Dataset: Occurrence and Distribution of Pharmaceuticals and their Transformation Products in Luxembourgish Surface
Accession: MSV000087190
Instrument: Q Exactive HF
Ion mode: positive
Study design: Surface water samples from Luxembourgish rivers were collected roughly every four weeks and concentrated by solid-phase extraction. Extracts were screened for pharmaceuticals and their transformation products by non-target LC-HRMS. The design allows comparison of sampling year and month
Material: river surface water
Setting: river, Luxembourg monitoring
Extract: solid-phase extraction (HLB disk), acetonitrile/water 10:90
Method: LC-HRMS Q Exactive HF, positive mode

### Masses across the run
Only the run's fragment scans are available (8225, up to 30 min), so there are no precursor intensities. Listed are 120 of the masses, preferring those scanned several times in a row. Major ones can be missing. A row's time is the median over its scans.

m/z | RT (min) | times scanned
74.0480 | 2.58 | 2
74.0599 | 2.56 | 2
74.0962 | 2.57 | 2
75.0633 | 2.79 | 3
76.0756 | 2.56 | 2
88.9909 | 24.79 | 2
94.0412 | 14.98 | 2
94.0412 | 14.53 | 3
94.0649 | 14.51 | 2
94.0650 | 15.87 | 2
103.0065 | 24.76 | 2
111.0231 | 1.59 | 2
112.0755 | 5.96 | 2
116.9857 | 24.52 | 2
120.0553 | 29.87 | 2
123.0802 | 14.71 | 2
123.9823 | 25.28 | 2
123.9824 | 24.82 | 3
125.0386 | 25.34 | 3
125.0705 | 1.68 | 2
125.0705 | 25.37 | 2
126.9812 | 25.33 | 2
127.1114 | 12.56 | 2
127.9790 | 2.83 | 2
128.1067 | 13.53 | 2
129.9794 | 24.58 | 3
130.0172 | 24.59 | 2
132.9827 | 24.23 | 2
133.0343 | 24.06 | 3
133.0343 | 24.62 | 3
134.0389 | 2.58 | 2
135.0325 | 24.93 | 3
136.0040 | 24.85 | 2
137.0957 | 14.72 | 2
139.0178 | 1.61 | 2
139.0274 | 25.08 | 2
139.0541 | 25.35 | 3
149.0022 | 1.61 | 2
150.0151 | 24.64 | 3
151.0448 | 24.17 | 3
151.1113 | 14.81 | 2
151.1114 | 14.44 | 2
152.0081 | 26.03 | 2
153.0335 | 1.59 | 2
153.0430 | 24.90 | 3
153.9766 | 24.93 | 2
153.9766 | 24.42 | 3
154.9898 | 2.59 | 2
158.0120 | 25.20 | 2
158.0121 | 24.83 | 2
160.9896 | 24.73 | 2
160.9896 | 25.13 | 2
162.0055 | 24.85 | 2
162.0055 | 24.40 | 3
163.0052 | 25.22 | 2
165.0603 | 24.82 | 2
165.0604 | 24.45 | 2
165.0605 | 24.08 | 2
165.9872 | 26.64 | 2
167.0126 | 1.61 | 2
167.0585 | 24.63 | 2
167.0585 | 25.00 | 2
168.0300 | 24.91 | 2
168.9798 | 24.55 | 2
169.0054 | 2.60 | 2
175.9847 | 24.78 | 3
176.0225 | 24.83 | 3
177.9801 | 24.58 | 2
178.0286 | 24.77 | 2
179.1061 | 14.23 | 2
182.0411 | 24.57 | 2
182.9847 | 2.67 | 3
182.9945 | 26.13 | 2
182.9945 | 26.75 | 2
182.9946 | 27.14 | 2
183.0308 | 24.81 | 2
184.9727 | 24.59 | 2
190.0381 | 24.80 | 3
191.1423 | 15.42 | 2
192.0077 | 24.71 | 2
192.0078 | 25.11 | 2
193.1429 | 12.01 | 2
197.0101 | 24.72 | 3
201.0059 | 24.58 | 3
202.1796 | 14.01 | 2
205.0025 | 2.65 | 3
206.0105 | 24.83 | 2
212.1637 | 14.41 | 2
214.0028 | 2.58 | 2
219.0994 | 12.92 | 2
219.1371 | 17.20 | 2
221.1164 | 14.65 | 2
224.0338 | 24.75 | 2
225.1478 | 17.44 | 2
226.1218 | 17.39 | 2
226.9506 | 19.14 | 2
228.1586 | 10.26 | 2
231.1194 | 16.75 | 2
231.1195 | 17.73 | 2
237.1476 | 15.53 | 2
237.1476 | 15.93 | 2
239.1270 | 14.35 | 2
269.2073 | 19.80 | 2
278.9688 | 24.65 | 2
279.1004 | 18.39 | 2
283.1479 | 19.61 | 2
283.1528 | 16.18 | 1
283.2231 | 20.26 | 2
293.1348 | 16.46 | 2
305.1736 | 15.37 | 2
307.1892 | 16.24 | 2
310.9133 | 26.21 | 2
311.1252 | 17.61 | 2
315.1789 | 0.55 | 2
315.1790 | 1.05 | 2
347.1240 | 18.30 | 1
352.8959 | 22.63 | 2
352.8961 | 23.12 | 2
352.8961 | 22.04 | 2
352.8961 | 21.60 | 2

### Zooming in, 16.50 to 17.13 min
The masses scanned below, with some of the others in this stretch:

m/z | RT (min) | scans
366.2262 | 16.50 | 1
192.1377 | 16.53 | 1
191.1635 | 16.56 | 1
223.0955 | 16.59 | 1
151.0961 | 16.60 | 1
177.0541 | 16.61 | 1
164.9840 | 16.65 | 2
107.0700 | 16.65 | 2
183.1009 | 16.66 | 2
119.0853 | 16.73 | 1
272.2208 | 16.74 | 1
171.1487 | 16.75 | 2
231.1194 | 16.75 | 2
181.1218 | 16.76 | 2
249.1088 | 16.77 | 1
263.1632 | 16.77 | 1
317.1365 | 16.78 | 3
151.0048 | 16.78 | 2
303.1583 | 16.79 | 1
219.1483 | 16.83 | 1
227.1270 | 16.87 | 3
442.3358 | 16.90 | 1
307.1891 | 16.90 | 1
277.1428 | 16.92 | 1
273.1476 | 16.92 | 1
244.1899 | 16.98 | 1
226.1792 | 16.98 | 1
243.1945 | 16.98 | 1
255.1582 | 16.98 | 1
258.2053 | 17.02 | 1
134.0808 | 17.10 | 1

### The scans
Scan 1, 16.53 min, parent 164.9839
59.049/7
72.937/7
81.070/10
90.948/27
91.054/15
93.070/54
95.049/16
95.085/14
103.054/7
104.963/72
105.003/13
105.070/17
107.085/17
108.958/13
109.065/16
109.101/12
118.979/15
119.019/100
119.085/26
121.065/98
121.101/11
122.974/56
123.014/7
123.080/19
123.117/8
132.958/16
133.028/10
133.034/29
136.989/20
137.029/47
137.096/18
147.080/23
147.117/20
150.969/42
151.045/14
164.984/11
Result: Losses from the precursor: CO to 136.989, CH4O to 132.958, C2H2O to 122.974, C2H4O2 to 104.963. No confident formula. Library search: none.

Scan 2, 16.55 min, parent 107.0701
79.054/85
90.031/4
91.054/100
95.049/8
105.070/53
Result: Ion formula probably C4H11O3+. The call may need more than this one scan.

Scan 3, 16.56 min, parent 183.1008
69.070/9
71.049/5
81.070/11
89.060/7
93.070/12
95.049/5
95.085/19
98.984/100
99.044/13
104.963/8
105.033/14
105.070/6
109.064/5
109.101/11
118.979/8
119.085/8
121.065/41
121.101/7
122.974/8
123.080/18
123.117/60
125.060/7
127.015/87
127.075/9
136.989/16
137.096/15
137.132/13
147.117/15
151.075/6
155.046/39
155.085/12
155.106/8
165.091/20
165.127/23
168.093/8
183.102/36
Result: Likely formula C10H14O3 ([M+H]+, ion C10H15O3+).

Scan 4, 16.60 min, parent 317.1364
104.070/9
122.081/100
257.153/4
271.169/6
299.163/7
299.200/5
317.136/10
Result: Ion formula probably C16H22NaO5+. Another ion of the same compound would help confirm this. Some main peaks are unassigned, so the spectrum may be mixed.

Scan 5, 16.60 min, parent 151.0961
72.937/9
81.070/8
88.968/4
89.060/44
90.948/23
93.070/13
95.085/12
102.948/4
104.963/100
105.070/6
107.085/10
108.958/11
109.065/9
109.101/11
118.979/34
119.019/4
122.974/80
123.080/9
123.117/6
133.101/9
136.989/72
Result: Likely formula C6H14O4 ([M+H]+, ion C6H15O4+). Some main peaks are unassigned, so the spectrum may be mixed.

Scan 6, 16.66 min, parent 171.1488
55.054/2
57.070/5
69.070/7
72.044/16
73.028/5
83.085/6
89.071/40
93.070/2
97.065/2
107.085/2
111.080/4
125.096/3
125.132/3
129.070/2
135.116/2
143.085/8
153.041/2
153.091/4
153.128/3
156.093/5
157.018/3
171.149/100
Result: [M+H]+ of C9H18N2O; a weak lead is 3-Cyclohexyl-1,1-dimethylurea, CN(C)C(=O)NC1CCCCC1 or something close to it. Estimated probability 0.52.
Chance of each structure for C9H18N2O [M+H]+: 3-Cyclohexyl-1,1-dimethylurea, CN(C)C(=O)NC1CCCCC1, p=0.32; none of these, p=0.68
Peak assignments: 55.054 = C4H7+; 57.070 = C4H9+; 69.070 = C5H9+; 72.044 = C3H6NO+ (loss of C6H13N); 83.085 = C6H11+ (loss of C3H8N2O); 89.071 = C3H9N2O+ (loss of C6H10); 93.070 = C7H9+; 97.065 = C6H9O+ (loss of C3H10N2); 107.085 = C8H11+; 111.080 = C7H11O+ (loss of C2H8N2); 125.096 = C8H13O+ (loss of CH6N2); 171.149 = C9H19N2O+ (precursor)

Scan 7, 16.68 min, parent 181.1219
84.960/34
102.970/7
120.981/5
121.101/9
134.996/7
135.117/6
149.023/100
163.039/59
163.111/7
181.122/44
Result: Likely formula C11H16O2 ([M+H]+, ion C11H17O2+). Some main peaks are unassigned, so the spectrum may be mixed.

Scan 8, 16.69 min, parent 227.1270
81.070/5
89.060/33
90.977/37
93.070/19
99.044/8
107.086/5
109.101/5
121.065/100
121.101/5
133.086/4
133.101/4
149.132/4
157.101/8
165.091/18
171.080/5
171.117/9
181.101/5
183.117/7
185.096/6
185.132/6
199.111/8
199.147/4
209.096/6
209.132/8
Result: Tentatively 2-[2-(2-phenoxyethoxy)ethoxy]ethanol, OCCOCCOCCOc1ccccc1 (C12H18O4, [M+H]+). Estimated probability 0.57.
Chance of each structure for C12H18O4 [M+H]+: 2-[2-(2-phenoxyethoxy)ethoxy]ethanol, OCCOCCOCCOc1ccccc1, p=0.57; 2-[1-(2-phenoxyethoxy)ethoxy]ethanol, CC(OCCO)OCCOc1ccccc1, p=0.05; none of these, p=0.38
Peak assignments: 81.070 = C6H9+; 89.060 = C4H9O2+; 93.070 = C7H9+; 99.044 = C5H7O2+; 107.086 = C8H11+; 109.101 = C8H13+; 121.065 = C8H9O+; 121.101 = C9H13+; 133.086 = C6H13O3+ (loss of C6H6O); 133.101 = C10H13+ (loss of C2H6O4); 149.132 = C11H17+ (loss of CH2O4); 165.091 = C10H13O2+ (loss of C2H6O2)

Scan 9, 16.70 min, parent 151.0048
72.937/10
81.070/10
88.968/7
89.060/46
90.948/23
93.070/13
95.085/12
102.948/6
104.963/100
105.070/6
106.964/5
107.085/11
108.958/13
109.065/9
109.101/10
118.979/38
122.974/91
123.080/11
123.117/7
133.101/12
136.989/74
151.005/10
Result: Reads as inorganic or metal-containing ion. Estimated probability 0.80.

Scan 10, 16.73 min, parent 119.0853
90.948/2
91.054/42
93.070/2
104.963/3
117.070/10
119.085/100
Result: Composition C9H11+; not identified further. Estimated probability 1.00.
Peak assignments: 91.054 = C7H7+ (loss of C2H4); 93.070 = C7H9+ (loss of C2H2); 119.085 = C9H11+ (precursor)

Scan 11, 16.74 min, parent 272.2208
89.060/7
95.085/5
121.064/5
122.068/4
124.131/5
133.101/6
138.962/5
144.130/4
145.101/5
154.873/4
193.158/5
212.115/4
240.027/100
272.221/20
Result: Small ions: 89.060 C4H9O2+. No confident formula. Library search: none.

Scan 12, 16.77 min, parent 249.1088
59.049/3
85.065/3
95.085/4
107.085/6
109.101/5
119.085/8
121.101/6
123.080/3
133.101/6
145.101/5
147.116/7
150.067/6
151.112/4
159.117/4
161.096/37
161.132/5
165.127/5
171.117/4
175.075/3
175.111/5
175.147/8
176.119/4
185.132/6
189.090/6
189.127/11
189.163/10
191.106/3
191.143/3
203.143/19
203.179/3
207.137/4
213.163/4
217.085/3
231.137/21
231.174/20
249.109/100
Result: Ion formula probably C12H18NaO4+. Estimated probability 0.59.
Peak assignments: 59.049 = C3H7O+; 85.065 = C5H9O+; 95.085 = C7H11+; 107.085 = C8H11+; 109.101 = C8H13+; 119.085 = C9H11+; 121.101 = C9H13+; 123.080 = C8H11O+; 133.101 = C10H13+; 145.101 = C11H13+; 147.116 = C11H15+; 150.067 = C9H10O2+•; 151.112 = C10H15O+ (loss of C2H3NaO3); 161.096 = C11H13O+; 165.127 = C11H17O+ (loss of CHNaO3); 175.075 = C11H11O2+; 175.111 = C12H15O+; 189.090 = C12H13O2+; 191.106 = C12H15O2+; 249.109 = C12H18NaO4+ (precursor)

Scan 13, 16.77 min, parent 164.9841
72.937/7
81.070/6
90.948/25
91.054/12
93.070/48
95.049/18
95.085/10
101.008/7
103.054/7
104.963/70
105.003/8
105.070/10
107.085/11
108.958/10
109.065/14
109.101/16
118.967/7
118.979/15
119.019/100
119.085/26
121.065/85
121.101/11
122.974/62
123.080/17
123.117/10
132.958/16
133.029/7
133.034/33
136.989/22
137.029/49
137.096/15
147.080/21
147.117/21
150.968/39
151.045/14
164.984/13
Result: Reads as iron adduct ion (FeC3H9O4+). A better scan would help confirm this. Estimated probability 0.95.

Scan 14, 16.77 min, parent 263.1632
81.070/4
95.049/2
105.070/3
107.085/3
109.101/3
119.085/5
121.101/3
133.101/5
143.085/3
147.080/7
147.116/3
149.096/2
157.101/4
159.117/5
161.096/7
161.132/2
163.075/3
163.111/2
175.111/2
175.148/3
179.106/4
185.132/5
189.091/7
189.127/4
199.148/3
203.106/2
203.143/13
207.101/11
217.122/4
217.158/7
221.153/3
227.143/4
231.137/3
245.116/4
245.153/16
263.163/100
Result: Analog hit: Terrecyclic Acid | C=C1C(=O)CC2C3CCC(C(=O)O)C12CC3(C)C | [M+H]+ | delta +14.0157 | +CH2. 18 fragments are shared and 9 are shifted. Ion C16H23O3+, neutral C16H22O3. The formula is firmer than the structure.
Peak assignments: 105.070 = C8H9+; 107.085 = C8H11+; 109.101 = C8H13+; 119.085 = C9H11+; 121.101 = C9H13+; 133.101 = C10H13+; 143.085 = C11H11+; 147.080 = C10H11O+; 147.116 = C11H15+; 157.101 = C12H13+; 159.117 = C12H15+; 161.096 = C11H13O+; 161.132 = C12H17+; 175.111 = C12H15O+ (loss of C4H8O2); 175.148 = C13H19+ (loss of C3H4O3); 179.106 = C11H15O2+ (loss of C5H8O); 185.132 = C14H17+ (loss of C2H6O3); 189.091 = C12H13O2+ (loss of C4H10O); 189.127 = C13H17O+ (loss of C3H6O2); 199.148 = C15H19+ (loss of CH2O2 + H2O); 203.143 = C14H19O+ (loss of C2H4O2); 207.101 = C12H15O3+ (loss of C4H8); 217.158 = C15H21O+ (loss of CH2O2); 221.153 = C14H21O2+ (loss of C2H2O); 227.143 = C16H19O+ (loss of 2 H2O); 231.137 = C15H19O2+ (loss of CH4O); 245.153 = C16H21O2+ (loss of H2O); 263.163 = C16H23O3+ (precursor)

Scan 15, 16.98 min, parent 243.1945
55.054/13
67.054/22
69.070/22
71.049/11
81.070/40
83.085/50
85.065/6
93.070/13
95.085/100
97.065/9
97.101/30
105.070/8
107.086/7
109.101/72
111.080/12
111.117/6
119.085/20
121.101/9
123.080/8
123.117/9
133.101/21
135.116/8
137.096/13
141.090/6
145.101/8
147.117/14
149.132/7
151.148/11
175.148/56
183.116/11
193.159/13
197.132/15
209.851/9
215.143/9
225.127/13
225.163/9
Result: Ion formula probably C14H27O3+. Estimated probability 0.81.
Peak assignments: 55.054 = C4H7+; 67.054 = C5H7+; 69.070 = C5H9+; 71.049 = C4H7O+; 81.070 = C6H9+; 83.085 = C6H11+; 85.065 = C5H9O+; 93.070 = C7H9+; 95.085 = C7H11+; 97.065 = C6H9O+; 97.101 = C7H13+; 105.070 = C8H9+; 107.086 = C8H11+; 109.101 = C8H13+; 111.080 = C7H11O+; 111.117 = C8H15+; 119.085 = C9H11+; 121.101 = C9H13+; 123.080 = C8H11O+; 123.117 = C9H15+; 133.101 = C10H13+; 141.090 = C8H13O2+; 145.101 = C11H13+; 147.117 = C11H15+; 149.132 = C11H17+; 151.148 = C11H19+ (loss of C3H8O3); 175.148 = C13H19+; 193.159 = C13H21O+

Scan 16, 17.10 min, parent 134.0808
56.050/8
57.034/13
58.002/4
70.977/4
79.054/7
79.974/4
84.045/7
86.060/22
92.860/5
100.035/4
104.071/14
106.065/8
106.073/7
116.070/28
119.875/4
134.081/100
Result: Losses from the precursor: H2O to 116.070, CH2O to 104.071. Formula candidates: C5H12NO3+ 0.90. Top candidate: [M+H]+ of C5H11NO3. Assuming C5H12NO3+: peaks explained: 116.070 C5H10NO2+, 104.071 C4H10NO2+, 86.060 C4H8NO+, 84.045 C4H6NO+, 57.034 C3H5O+, 56.050 C3H6N+. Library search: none.

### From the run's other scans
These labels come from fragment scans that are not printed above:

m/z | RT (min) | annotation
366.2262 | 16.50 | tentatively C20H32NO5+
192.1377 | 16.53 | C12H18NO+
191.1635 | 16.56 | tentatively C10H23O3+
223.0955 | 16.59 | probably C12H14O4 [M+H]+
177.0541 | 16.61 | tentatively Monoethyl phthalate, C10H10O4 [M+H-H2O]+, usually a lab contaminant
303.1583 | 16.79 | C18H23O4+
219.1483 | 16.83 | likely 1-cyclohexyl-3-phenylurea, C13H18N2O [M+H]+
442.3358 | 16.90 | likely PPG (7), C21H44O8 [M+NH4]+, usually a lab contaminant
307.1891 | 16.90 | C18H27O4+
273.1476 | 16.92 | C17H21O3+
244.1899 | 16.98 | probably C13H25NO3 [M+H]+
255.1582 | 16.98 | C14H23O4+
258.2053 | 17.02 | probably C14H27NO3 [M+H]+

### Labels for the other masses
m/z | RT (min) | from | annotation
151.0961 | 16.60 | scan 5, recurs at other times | probably C6H14O4 [M+H]+ (the spectrum may be mixed) (perhaps background, or a peak's tail)
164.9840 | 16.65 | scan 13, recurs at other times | probably an iron adduct ion (perhaps background, or a peak's tail)
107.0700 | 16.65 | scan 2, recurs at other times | tentatively C4H11O3+ (perhaps background, or a peak's tail)
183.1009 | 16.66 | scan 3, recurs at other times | probably C10H14O3 [M+H]+ (perhaps background, or a peak's tail)
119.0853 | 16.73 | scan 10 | C9H11+
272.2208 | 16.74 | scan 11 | unassigned
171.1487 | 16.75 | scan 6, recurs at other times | tentatively 3-Cyclohexyl-1,1-dimethylurea or an isomer, C9H18N2O [M+H]+ (perhaps background, or a peak's tail)
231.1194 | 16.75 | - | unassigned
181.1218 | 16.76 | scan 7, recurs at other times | probably C11H16O2 [M+H]+ (the spectrum may be mixed) (perhaps background, or a peak's tail)
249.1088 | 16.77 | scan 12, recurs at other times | tentatively C12H18NaO4+ (perhaps background, or a peak's tail)
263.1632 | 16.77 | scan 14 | probably C16H22O3 [M+H]+
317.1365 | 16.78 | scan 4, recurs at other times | tentatively C16H22NaO5+ (the spectrum may be mixed) (perhaps background, or a peak's tail)
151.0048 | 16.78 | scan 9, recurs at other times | probably an inorganic or metal-containing ion (perhaps background, or a peak's tail)
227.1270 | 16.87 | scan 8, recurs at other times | tentatively 2-[2-(2-phenoxyethoxy)ethoxy]ethanol, C12H18O4 [M+H]+, usually a lab contaminant (perhaps background, or a peak's tail)
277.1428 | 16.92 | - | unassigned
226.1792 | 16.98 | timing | probably [M+H-H2O]+ of the molecule that gives 244.1899 (C13H25NO3)
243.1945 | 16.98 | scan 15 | tentatively C14H27O3+
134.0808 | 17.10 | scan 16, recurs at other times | unassigned (perhaps background, or a peak's tail)

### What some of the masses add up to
- At 16.98 min, 2 masses probably come from one molecule, C13H25NO3: 244.1899 [M+H]+ and 226.1792 [M+H-H2O]+.